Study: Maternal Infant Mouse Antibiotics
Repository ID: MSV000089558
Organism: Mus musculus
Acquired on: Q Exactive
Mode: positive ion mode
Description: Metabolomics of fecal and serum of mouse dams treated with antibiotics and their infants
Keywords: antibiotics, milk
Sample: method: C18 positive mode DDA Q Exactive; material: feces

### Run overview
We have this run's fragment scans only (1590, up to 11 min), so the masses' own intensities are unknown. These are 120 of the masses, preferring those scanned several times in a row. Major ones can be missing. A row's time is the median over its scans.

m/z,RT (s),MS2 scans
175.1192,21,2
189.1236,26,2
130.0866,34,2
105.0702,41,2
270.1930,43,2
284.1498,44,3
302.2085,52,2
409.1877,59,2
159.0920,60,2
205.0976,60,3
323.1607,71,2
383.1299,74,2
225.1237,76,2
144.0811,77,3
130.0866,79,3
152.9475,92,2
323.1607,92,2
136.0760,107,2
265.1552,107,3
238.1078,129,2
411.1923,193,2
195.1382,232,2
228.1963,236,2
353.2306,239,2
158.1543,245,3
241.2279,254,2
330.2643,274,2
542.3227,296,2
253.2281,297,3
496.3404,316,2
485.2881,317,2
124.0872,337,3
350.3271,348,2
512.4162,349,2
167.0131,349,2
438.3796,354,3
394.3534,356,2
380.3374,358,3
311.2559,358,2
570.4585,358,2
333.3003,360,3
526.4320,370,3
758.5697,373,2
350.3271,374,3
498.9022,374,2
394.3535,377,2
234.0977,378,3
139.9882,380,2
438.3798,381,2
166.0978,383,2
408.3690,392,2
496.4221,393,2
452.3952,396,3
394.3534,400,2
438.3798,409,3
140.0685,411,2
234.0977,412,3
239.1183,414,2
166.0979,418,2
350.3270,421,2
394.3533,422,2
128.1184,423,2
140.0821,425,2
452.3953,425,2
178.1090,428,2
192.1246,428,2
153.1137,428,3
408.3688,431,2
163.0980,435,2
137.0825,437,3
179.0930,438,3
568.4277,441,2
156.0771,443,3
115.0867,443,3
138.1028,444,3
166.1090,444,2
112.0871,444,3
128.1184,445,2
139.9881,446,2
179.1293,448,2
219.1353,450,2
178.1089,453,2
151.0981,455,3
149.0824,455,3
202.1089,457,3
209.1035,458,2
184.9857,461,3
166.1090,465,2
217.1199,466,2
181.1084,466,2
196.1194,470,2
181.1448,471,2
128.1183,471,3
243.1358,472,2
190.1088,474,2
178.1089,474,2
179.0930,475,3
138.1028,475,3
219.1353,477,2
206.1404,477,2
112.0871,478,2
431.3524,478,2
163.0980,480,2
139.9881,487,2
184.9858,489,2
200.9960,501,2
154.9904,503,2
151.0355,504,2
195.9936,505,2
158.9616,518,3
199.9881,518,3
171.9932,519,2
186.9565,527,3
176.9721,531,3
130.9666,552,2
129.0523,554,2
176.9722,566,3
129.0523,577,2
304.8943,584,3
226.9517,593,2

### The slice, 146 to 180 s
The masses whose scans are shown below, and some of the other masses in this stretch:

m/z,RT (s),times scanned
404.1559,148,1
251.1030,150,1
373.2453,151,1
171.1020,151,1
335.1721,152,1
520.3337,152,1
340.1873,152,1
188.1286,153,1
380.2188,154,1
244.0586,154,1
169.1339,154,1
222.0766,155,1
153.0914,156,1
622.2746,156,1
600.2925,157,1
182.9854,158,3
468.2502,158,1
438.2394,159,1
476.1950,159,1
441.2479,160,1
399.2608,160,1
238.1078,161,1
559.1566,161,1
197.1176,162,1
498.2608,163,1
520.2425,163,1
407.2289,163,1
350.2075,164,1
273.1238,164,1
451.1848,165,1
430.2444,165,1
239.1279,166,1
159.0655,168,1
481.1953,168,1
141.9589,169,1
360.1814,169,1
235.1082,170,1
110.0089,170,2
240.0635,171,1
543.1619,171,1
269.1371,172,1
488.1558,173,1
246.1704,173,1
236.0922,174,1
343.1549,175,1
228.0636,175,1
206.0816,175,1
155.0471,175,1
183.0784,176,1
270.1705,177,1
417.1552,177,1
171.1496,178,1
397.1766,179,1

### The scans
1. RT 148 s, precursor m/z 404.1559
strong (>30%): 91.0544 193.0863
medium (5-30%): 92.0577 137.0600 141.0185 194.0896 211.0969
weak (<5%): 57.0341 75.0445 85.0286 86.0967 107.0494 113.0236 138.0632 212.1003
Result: C17H26NO10+; most likely C17H22O10 as [M+NH4]+. No structure assigned. Class: Organooxygen compounds.
Peak assignments:
  211.0969 C11H15O4+ loss of C6H11NO6
  193.0863 C11H13O3+
  141.0185 C6H5O4+
  137.0600 C8H9O2+
  91.0544 C7H7+
Structure candidates for C17H22O10 [M+NH4]+, most likely first:
  O=C(Cc1ccccc1)OCC(CO)OC1OC(C(=O)O)C(O)C(O)C1O (in silico) 0.07
  O=C(Cc1ccccc1)OCC(O)COC1OC(C(=O)O)C(O)C(O)C1O (in silico) 0.04
  not listed 0.89

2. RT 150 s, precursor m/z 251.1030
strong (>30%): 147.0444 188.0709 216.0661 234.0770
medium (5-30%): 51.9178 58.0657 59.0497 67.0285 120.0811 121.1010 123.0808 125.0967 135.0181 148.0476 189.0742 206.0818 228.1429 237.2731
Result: C12H15N2O4+; most likely C12H11NO4 as [M+NH4]+. No structure assigned.
Peak assignments:
  234.0770 C12H12NO4+ loss of NH3
  216.0661 C12H10NO3+ loss of H2O + NH3
  206.0818 C11H12NO3+ loss of CH3NO
  188.0709 C11H10NO2+ loss of CH5NO2
  147.0444 C9H7O2+ loss of C3H8N2O2
  125.0967 C8H13O+ loss of C4H2N2O3
  123.0808 C8H11O+ loss of C4H4N2O3
  121.1010 C9H13+ loss of C3H2N2O4
  120.0811 C8H10N+ loss of C4H5NO4
  67.0285 C3H3N2+ loss of C9H12O4
  59.0497 C3H7O+ loss of C9H8N2O3
  58.0657 C3H8N+ loss of C9H7NO4

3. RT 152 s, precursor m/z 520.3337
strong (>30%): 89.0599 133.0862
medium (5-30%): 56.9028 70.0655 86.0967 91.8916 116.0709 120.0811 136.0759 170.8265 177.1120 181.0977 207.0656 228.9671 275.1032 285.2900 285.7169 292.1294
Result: The ion is C22H50NO12+. Class: Organooxygen compounds.
Peak assignments:
  207.0656 C11H11O4+
  177.1120 C8H17O4+
  133.0862 C6H13O3+
  89.0599 C4H9O2+

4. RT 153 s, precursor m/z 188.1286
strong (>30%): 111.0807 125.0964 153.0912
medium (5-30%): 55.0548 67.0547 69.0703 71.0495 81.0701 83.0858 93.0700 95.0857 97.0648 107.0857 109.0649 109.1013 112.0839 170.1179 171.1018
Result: C9H18NO3+; most likely C9H14O3 as [M+NH4]+. No structure assigned. Class: Lactones.
Peak assignments:
  171.1018 C9H15O3+ loss of NH3
  170.1179 C9H16NO2+ loss of H2O
  153.0912 C9H13O2+ loss of H2O + NH3
  125.0964 C8H13O+ loss of CH5NO2
  111.0807 C7H11O+ loss of C2H7NO2
  109.1013 C8H13+ loss of CH5NO3
  109.0649 C7H9O+
  107.0857 C8H11+
  97.0648 C6H9O+ loss of C3H9NO2
  95.0857 C7H11+ loss of C2H7NO3
  93.0700 C7H9+
  83.0858 C6H11+ loss of C3H7NO3
  81.0701 C6H9+ loss of C3H9NO3
  71.0495 C4H7O+ loss of C5H11NO2
  69.0703 C5H9+ loss of C4H9NO3
  67.0547 C5H7+ loss of C4H11NO3
  55.0548 C4H7+ loss of C5H11NO3
Structure candidates for C9H14O3 [M+NH4]+, most likely first:
  5-acetyl-4,4,5-trimethyloxolan-2-one, CC(=O)C1(C)OC(=O)CC1(C)C 0.06
  7-acetyl-7-methyloxepan-2-one, CC(=O)C1(C)CCCCC(=O)O1 0.04
  not listed 0.90

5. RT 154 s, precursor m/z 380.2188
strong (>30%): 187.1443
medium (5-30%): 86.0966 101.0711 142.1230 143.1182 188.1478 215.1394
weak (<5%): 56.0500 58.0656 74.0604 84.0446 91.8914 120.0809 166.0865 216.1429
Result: C19H30N3O5+; most likely C19H29N3O5 as [M+H]+. No structure assigned. Class: Polypeptides.
Peak assignments:
  215.1394 C10H19N2O3+ loss of C9H11NO2
  187.1443 C9H19N2O2+ loss of C10H11NO3
  143.1182 C7H15N2O+
  142.1230 C8H16NO+
  101.0711 C4H9N2O+
  86.0966 C5H12N+
  74.0604 C3H8NO+
Structure candidates for C19H29N3O5 [M+H]+, most likely first:
  Thr-Ile-Phe, CCC(C)C(NC(=O)C(N)C(C)O)C(=O)NC(Cc1ccccc1)C(=O)O 0.44
  Thr-Leu-Phe, CC(C)CC(NC(=O)C(N)C(C)O)C(=O)NC(Cc1ccccc1)C(=O)O 0.07
  not listed 0.49

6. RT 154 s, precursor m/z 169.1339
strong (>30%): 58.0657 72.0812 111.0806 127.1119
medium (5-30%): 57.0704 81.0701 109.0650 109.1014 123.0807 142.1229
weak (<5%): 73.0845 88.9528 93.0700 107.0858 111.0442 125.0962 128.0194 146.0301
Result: C9H17N2O+; most likely C9H16N2O as [M+H]+. No structure assigned.
Peak assignments:
  142.1229 C8H16NO+ loss of HCN
  127.1119 C8H15O+ loss of CH2N2
  125.0962 C8H13O+ loss of CH4N2
  123.0807 C8H11O+ loss of CH6N2
  111.0806 C7H11O+ loss of C2H6N2
  109.1014 C8H13+ loss of CH4N2O
  109.0650 C7H9O+ loss of C2H8N2
  81.0701 C6H9+ loss of C3H8N2O
  72.0812 C4H10N+ loss of C5H7NO
  58.0657 C3H8N+ loss of C6H9NO
  57.0704 C4H9+ loss of C5H8N2O

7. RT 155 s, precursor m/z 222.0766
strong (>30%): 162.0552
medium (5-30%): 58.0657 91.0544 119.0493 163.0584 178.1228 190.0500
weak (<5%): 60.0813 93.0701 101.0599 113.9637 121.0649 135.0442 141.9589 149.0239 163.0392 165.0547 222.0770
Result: Tentative composition C11H12NO4+.
Peak assignments:
  222.0770 C11H12NO4+ precursor
  190.0500 C10H8NO3+ loss of CH4O
  162.0552 C9H8NO2+ loss of C2H4O2
  135.0442 C8H7O2+ loss of C3H5NO2
  119.0493 C8H7O+ loss of C3H5NO3
  91.0544 C7H7+ loss of C4H5NO4
  58.0657 C3H8N+ loss of C8H4O4
Structure candidates for C11H11NO4 [M+H]+, most likely first:
  Methyl 5-hydroxyoxindole-3-acetate, COC(=O)CC1C(=O)Nc2ccc(O)cc21 0.11
  not listed 0.89

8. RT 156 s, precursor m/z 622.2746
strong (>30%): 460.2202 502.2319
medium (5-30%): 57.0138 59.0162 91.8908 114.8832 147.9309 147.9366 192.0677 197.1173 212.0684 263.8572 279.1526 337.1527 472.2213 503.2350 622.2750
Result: C31H41N3NaO9+; most likely C31H41N3O9 as [M+Na]+. No structure assigned. This ion alone may not settle the call.
Peak assignments:
  622.2750 C31H41N3NaO9+ precursor
  502.2319 C27H33N3NaO5+ loss of C4H8O4
  472.2213 C26H31N3NaO4+ loss of C5H10O5
  460.2202 C25H31N3NaO4+ loss of C6H10O5
  337.1527 C18H22N2NaO3+
  212.0684 C11H11NNaO2+
  197.1173 C11H17O3+

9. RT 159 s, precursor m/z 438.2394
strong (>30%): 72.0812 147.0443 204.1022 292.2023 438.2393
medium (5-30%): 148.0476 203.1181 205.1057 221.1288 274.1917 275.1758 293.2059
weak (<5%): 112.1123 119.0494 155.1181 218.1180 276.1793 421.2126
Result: Level 2: Dicoumaroyl Spermidine | C25H31N3O4 | [M+H]+ | O=C(C=Cc1ccc(O)cc1)NCCCCNCCCNC(=O)C=Cc1ccc(O)cc1. Compound class: Benzenoids / Benzene and substituted derivatives.
Peak assignments:
  438.2393 C25H32N3O4+ precursor
  421.2126 C25H29N2O4+ loss of NH3
  292.2023 C16H26N3O2+ loss of C9H6O2
  275.1758 C16H23N2O2+ loss of C9H9NO2
  274.1917 C16H24N3O+ loss of C9H8O3
  221.1288 C12H17N2O2+
  204.1022 C12H14NO2+
  203.1181 C12H15N2O+
  147.0443 C9H7O2+ coumaroyl acylium
  119.0494 C8H7O+
  72.0812 C4H10N+

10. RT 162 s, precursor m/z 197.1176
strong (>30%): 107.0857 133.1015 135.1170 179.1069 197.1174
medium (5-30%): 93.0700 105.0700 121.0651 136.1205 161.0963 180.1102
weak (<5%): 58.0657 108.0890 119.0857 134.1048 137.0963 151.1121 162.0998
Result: [M+H]+ of Loliolide (C11H16O3); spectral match. CC1(C)CC(O)CC2(C)OC(=O)C=C12 Isomers are not excluded. (Organoheterocyclic compounds > Benzofurans).
Peak assignments:
  197.1174 C11H17O3+ precursor
  179.1069 C11H15O2+ loss of H2O
  161.0963 C11H13O+ loss of 2 H2O
  151.1121 C10H15O+ loss of CH2O2
  137.0963 C9H13O+ loss of C2H4O2
  135.1170 C10H15+ loss of CH2O3
  133.1015 C10H13+ loss of CH2O2 + H2O
  121.0651 C8H9O+ loss of C3H8O2
  119.0857 C9H11+ loss of C2H6O3
  107.0857 C8H11+ loss of C3H6O3
  105.0700 C8H9+ loss of C3H8O3
  93.0700 C7H9+ loss of C4H8O3

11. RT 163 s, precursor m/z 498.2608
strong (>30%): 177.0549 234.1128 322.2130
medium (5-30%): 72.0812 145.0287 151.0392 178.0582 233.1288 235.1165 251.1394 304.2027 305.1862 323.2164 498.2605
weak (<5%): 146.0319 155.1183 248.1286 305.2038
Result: [M+H]+ of Di-feruloyl-spermidine (C27H35N3O6); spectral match. COc1cc(C=CC(=O)NCCCCNCCCNC(=O)C=Cc2ccc(O)c(OC)c2)ccc1O. (Benzenoids > Phenols).
Peak assignments:
  498.2605 C27H36N3O6+ precursor
  322.2130 C17H28N3O3+ loss of C10H8O3
  305.1862 C17H25N2O3+ loss of C10H11NO3
  234.1128 C13H16NO3+
  177.0549 C10H9O3+ feruloyl acylium
  145.0287 C9H5O2+

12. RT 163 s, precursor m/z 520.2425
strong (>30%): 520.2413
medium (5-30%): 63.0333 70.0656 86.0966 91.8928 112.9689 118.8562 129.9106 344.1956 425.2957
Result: Comes out with scan 11, and the two masses fit one molecule, C27H35N3O6, as [M+H]+ there and [M+Na]+ here. So this ion is probably C27H35N3NaO6+.

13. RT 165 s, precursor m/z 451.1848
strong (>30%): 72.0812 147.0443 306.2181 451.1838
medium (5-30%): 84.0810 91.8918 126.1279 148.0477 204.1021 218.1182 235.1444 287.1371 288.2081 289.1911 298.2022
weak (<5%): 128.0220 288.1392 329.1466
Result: Tentative composition C23H28N2NaO6+. This ion alone may not settle the call.
Peak assignments:
  451.1838 C23H28N2NaO6+ precursor
  289.1911 C17H25N2O2+ loss of C6H3NaO4
  287.1371 C14H20N2NaO3+ loss of C9H8O3
  235.1444 C13H19N2O2+
  218.1182 C13H16NO2+
  204.1021 C12H14NO2+
  147.0443 C9H7O2+
  126.1279 C8H16N+
  84.0810 C5H10N+
  72.0812 C4H10N+

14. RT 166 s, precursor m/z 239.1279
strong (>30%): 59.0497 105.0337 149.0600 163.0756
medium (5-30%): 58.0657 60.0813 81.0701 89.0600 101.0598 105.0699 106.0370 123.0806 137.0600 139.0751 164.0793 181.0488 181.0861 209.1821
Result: Tentative composition C13H19O4+.
Peak assignments:
  181.0861 C10H13O3+ loss of C3H6O
  163.0756 C10H11O2+ loss of C3H8O2
  149.0600 C9H9O2+ loss of C4H10O2
  139.0751 C8H11O2+ loss of C5H8O2
  137.0600 C8H9O2+ loss of C5H10O2
  123.0806 C8H11O+ loss of C5H8O3
  105.0699 C8H9+ loss of C5H10O4
  105.0337 C7H5O+ loss of C6H14O3
  101.0598 C5H9O2+ loss of C8H10O2
  89.0600 C4H9O2+ loss of C9H10O2
  81.0701 C6H9+ loss of C7H10O4
  59.0497 C3H7O+ loss of C10H12O3

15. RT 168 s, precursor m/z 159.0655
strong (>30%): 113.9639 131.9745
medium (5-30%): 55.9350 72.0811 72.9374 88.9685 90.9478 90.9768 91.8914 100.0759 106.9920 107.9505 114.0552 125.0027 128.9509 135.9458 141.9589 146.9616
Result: Tentative composition C7H11O4+. Possibly formed in the source. Some main peaks are unassigned, so the spectrum may be mixed.

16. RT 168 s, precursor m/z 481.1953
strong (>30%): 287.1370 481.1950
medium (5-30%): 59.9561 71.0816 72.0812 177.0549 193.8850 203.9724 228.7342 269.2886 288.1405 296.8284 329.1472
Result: C24H30N2NaO7+; most likely C24H30N2O7 as [M+Na]+. No structure assigned. Class: Cinnamic acids and derivatives. This ion alone may not settle the call.
Peak assignments:
  481.1950 C24H30N2NaO7+ precursor
  329.1472 C16H22N2NaO4+ loss of C8H8O3
  287.1370 C14H20N2NaO3+ loss of C10H10O4
  177.0549 C10H9O3+
  72.0812 C4H10N+

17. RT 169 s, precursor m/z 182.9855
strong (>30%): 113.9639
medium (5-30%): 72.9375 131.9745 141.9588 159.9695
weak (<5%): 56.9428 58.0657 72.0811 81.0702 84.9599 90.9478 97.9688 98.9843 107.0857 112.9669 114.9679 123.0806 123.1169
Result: Likely inorganic or metal-containing ion.

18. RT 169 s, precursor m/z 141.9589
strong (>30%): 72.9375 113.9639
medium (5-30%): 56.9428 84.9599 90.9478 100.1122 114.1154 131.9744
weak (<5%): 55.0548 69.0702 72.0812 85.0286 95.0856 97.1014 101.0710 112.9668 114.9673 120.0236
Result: Likely inorganic or metal-containing ion.

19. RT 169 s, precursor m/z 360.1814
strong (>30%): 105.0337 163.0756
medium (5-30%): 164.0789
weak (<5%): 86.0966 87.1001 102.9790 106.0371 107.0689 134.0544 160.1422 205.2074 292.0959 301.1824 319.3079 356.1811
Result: [M+NH4]+ of C20H22O5; best candidate, uncertain: Di(propylene glycol) dibenzoate, CC(COCC(C)OC(=O)c1ccccc1)OC(=O)c1ccccc1. Class: Benzene and substituted derivatives.
Peak assignments:
  163.0756 C10H11O2+ loss of C10H15NO3
  105.0337 C7H5O+
Structure candidates for C20H22O5 [M+NH4]+, most likely first:
  Di(propylene glycol) dibenzoate, CC(COCC(C)OC(=O)c1ccccc1)OC(=O)c1ccccc1 0.63
  2-(2-benzoyloxypropoxy)propyl benzoate, CC(COC(=O)c1ccccc1)OCC(C)OC(=O)c1ccccc1 0.14
  2-(1-benzoyloxypropan-2-yloxy)propyl benzoate, CC(COC(=O)c1ccccc1)OC(C)COC(=O)c1ccccc1 0.06
  3-(3-benzoyloxypropoxy)propyl benzoate, O=C(OCCCOCCCOC(=O)c1ccccc1)c1ccccc1 0.04
  not listed 0.13

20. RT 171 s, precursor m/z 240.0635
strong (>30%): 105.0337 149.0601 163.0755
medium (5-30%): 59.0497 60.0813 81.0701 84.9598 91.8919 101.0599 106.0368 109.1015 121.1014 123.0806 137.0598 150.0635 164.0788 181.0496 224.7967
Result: The ion is C12H11NNaO3+. This ion alone may not settle the call.
Peak assignments:
  181.0496 C10H8NNaO+•
  163.0755 C10H11O2+ loss of C2NNaO
  149.0601 C9H9O2+ loss of C3H2NNaO
  137.0598 C8H9O2+ loss of C4H2NNaO
  105.0337 C7H5O+ loss of C5H6NNaO2
  81.0701 C6H9+ loss of C6H2NNaO3
  59.0497 C3H7O+ loss of C9H4NNaO2

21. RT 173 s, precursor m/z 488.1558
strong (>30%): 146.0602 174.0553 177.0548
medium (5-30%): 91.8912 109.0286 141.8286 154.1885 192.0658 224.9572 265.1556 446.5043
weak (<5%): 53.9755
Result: Tentative composition C24H26NO10+.
Peak assignments:
  192.0658 C10H10NO3+
  177.0548 C10H9O3+
  174.0553 C10H8NO2+
  146.0602 C9H8NO+
  109.0286 C6H5O2+

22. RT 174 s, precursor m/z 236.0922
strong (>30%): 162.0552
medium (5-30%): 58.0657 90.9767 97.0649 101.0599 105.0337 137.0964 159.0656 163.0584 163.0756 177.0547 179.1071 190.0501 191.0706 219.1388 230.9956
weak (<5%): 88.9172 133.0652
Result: C12H14NO4+; most likely C12H13NO4 as [M+H]+. No structure assigned.
Peak assignments:
  191.0706 C11H11O3+ loss of CH3NO
  190.0501 C10H8NO3+ loss of C2H6O
  177.0547 C10H9O3+ loss of C2H5NO
  163.0756 C10H11O2+ loss of C2H3NO2
  162.0552 C9H8NO2+ loss of C3H6O2
  159.0656 C7H11O4+ loss of C5H3N
  137.0964 C9H13O+ loss of C3HNO3
  133.0652 C9H9O+ loss of C3H5NO3
  105.0337 C7H5O+ loss of C5H9NO3
  101.0599 C5H9O2+ loss of C7H5NO2
  97.0649 C6H9O+ loss of C6H5NO3
  58.0657 C3H8N+ loss of C9H6O4

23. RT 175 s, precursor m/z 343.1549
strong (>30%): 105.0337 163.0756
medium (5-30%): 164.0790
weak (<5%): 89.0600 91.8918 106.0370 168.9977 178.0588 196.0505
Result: [M+H]+ of C20H22O5; best candidate, uncertain: Di(propylene glycol) dibenzoate, CC(COCC(C)OC(=O)c1ccccc1)OC(=O)c1ccccc1. Class: Benzene and substituted derivatives.
Peak assignments:
  163.0756 C10H11O2+ loss of C10H12O3
  105.0337 C7H5O+
Structure candidates for C20H22O5 [M+H]+, most likely first:
  Di(propylene glycol) dibenzoate, CC(COCC(C)OC(=O)c1ccccc1)OC(=O)c1ccccc1 0.61
  2-(2-benzoyloxypropoxy)propyl benzoate, CC(COC(=O)c1ccccc1)OCC(C)OC(=O)c1ccccc1 0.11
  3-(3-benzoyloxypropoxy)propyl benzoate, O=C(OCCCOCCCOC(=O)c1ccccc1)c1ccccc1 0.10
  2-(1-benzoyloxypropan-2-yloxy)propyl benzoate, CC(COC(=O)c1ccccc1)OC(C)COC(=O)c1ccccc1 0.09
  not listed 0.09

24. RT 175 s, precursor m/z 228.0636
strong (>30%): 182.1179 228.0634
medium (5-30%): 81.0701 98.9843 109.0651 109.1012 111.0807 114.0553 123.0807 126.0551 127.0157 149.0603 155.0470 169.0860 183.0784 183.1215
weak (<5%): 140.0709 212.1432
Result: The ion is C11H11NNaO3+. This ion alone may not settle the call.

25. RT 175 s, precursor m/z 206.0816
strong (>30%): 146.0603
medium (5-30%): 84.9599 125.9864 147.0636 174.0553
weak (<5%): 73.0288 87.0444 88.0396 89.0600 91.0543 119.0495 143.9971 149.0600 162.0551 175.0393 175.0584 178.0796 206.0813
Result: Reads as calcium adduct ion (CaC5H16N3O3+).

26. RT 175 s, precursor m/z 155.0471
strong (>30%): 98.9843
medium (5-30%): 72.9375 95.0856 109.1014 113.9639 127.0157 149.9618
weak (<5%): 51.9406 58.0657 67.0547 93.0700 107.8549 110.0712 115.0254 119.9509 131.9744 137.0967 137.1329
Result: The ion is C4H12O4P+. Class: Organic phosphoric acids and derivatives. Possibly formed in the source.
Peak assignments:
  127.0157 C2H8O4P+ loss of C2H4
  98.9843 H4O4P+ loss of C4H8

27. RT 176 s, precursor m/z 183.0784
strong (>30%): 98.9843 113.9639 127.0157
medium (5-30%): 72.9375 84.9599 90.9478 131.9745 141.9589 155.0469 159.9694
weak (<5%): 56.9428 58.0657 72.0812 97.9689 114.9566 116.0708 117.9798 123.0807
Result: The ion is C6H16O4P+. Some main peaks are unassigned, so the spectrum may be mixed.

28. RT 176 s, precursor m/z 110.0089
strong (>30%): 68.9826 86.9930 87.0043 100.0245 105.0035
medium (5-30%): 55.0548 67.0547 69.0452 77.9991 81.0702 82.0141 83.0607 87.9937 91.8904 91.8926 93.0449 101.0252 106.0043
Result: Reads as magnesium adduct ion (MgC3H4NO2+).

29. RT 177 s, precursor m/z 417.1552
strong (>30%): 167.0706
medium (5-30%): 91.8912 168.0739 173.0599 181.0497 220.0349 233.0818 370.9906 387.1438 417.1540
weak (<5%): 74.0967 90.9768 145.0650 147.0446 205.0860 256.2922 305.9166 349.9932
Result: The ion is C22H25O8+.
Peak assignments:
  417.1540 C22H25O8+ precursor
  387.1438 C21H23O7+ loss of CH2O
  233.0818 C13H13O4+ loss of C9H12O4
  205.0860 C12H13O3+
  181.0497 C9H9O4+
  173.0599 C11H9O2+
  167.0706 C9H11O3+
  147.0446 C9H7O2+
  145.0650 C10H9O+
Structure candidates for C22H26O9 [M+H-H2O]+, most likely first:
  Ciwujiatone, COc1cc(C(=O)C2COC(c3cc(OC)c(O)c(OC)c3)C2CO)cc(OC)c1O 0.34
  not listed 0.66

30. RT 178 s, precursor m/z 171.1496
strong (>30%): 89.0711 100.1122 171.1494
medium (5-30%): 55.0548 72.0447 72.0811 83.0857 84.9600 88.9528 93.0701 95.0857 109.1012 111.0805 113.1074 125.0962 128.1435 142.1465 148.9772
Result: C9H19N2O+; most likely C9H18N2O as [M+H]+. No structure assigned.
Peak assignments:
  171.1494 C9H19N2O+ precursor
  128.1435 C8H18N+ loss of HNCO
  125.0962 C8H13O+ loss of CH6N2
  113.1074 C6H13N2+ loss of C3H6O
  111.0805 C7H11O+ loss of C2H8N2
  109.1012 C8H13+ loss of CH6N2O
  100.1122 C6H14N+ loss of C3H5NO
  95.0857 C7H11+ loss of C2H8N2O
  93.0701 C7H9+
  89.0711 C3H9N2O+ loss of C6H10
  83.0857 C6H11+ loss of C3H8N2O
  72.0811 C4H10N+ loss of C5H9NO
  72.0447 C3H6NO+ loss of C6H13N
  55.0548 C4H7+ loss of C5H12N2O
Structure candidates for C9H18N2O [M+H]+, most likely first:
  3-amino-N-cyclohexylpropanamide, NCCC(=O)NC1CCCCC1 0.04
  1-Cyclohexyl-3-ethylurea, CCNC(=O)NC1CCCCC1 0.04
  2-amino-N-cyclohexylpropanamide, CC(N)C(=O)NC1CCCCC1 0.03
  not listed 0.89

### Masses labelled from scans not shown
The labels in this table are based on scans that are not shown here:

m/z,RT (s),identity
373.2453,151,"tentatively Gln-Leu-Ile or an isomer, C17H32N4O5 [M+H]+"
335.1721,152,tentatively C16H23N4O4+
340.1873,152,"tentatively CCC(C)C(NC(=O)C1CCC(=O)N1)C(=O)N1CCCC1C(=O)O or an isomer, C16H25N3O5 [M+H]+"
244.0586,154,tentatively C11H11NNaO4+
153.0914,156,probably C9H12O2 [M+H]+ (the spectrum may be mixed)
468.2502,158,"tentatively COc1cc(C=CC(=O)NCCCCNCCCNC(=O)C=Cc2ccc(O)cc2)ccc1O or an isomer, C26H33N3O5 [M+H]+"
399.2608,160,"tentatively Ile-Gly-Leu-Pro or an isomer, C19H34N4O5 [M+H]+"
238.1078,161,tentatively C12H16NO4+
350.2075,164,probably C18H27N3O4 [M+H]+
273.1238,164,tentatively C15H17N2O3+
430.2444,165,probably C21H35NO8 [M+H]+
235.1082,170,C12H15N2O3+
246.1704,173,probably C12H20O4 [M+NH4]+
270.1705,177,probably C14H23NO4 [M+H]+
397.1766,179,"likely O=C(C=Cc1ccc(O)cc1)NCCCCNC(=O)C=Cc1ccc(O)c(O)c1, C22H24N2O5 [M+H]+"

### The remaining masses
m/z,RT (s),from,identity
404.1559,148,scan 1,probably C17H22O10 [M+NH4]+
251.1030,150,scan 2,probably C12H11NO4 [M+NH4]+
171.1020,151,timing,probably [M+H]+ of the molecule that gives 188.1286 (C9H14O3)
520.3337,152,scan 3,C22H50NO12+
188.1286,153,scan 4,probably C9H14O3 [M+NH4]+
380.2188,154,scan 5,probably C19H29N3O5 [M+H]+
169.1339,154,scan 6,probably C9H16N2O [M+H]+
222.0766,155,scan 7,tentatively C11H12NO4+
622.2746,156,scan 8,probably C31H41N3O9 [M+Na]+
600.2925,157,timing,probably [M+H]+ of the molecule that gives 622.2746 (C31H41N3O9)
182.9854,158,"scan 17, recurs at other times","probably an inorganic or metal-containing ion (perhaps background, or a peak's tail)"
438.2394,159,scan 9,"putatively Dicoumaroyl Spermidine, C25H31N3O4 [M+H]+"
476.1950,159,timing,probably [M+K]+ of the molecule that gives 438.2394 (putatively Dicoumaroyl Spermidine)
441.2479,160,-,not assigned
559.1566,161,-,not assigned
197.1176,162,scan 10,"putatively Loliolide, C11H16O3 [M+H]+"
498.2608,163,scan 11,"putatively Di-feruloyl-spermidine, C27H35N3O6 [M+H]+"
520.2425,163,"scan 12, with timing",probably [M+Na]+ of the molecule that gives 498.2608 (putatively Di-feruloyl-spermidine)
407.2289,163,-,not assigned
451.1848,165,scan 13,tentatively C23H28N2NaO6+
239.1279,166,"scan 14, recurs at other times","tentatively C13H19O4+ (perhaps background, or a peak's tail)"
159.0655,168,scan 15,tentatively C7H11O4+ (the spectrum may be mixed)
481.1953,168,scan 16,probably C24H30N2O7 [M+Na]+
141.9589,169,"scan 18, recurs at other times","probably an inorganic or metal-containing ion (perhaps background, or a peak's tail)"
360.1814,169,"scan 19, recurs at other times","tentatively Di(propylene glycol) dibenzoate, C20H22O5 [M+NH4]+, usually a lab contaminant (perhaps background, or a peak's tail)"
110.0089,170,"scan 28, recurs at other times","probably a magnesium adduct ion (perhaps background, or a peak's tail)"
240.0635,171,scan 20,probably C12H11NNaO3+
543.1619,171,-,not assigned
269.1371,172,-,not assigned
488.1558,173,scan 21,tentatively C24H26NO10+
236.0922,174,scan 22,probably C12H13NO4 [M+H]+
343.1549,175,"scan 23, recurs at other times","tentatively Di(propylene glycol) dibenzoate, C20H22O5 [M+H]+, usually a lab contaminant (perhaps background, or a peak's tail)"
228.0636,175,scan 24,probably C11H11NNaO3+
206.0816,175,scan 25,probably a calcium adduct ion
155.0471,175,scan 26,C4H12O4P+
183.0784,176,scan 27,probably C6H16O4P+ (the spectrum may be mixed)
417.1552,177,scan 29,C22H25O8+
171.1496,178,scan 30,probably C9H18N2O [M+H]+

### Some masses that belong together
- At 153 s, 2 masses probably come from one molecule, C9H14O3: 188.1286 [M+NH4]+ and 171.1020 [M+H]+.
- At 156 s, 2 masses probably come from one molecule, C31H41N3O9: 622.2746 [M+Na]+ and 600.2925 [M+H]+.
- At 159 s, 2 masses probably come from one molecule, putatively Dicoumaroyl Spermidine (C25H31N3O4): 438.2394 [M+H]+ and 476.1950 [M+K]+.
- At 163 s, 2 masses probably come from one molecule, putatively Di-feruloyl-spermidine (C27H35N3O6): 498.2608 [M+H]+ and 520.2425 [M+Na]+.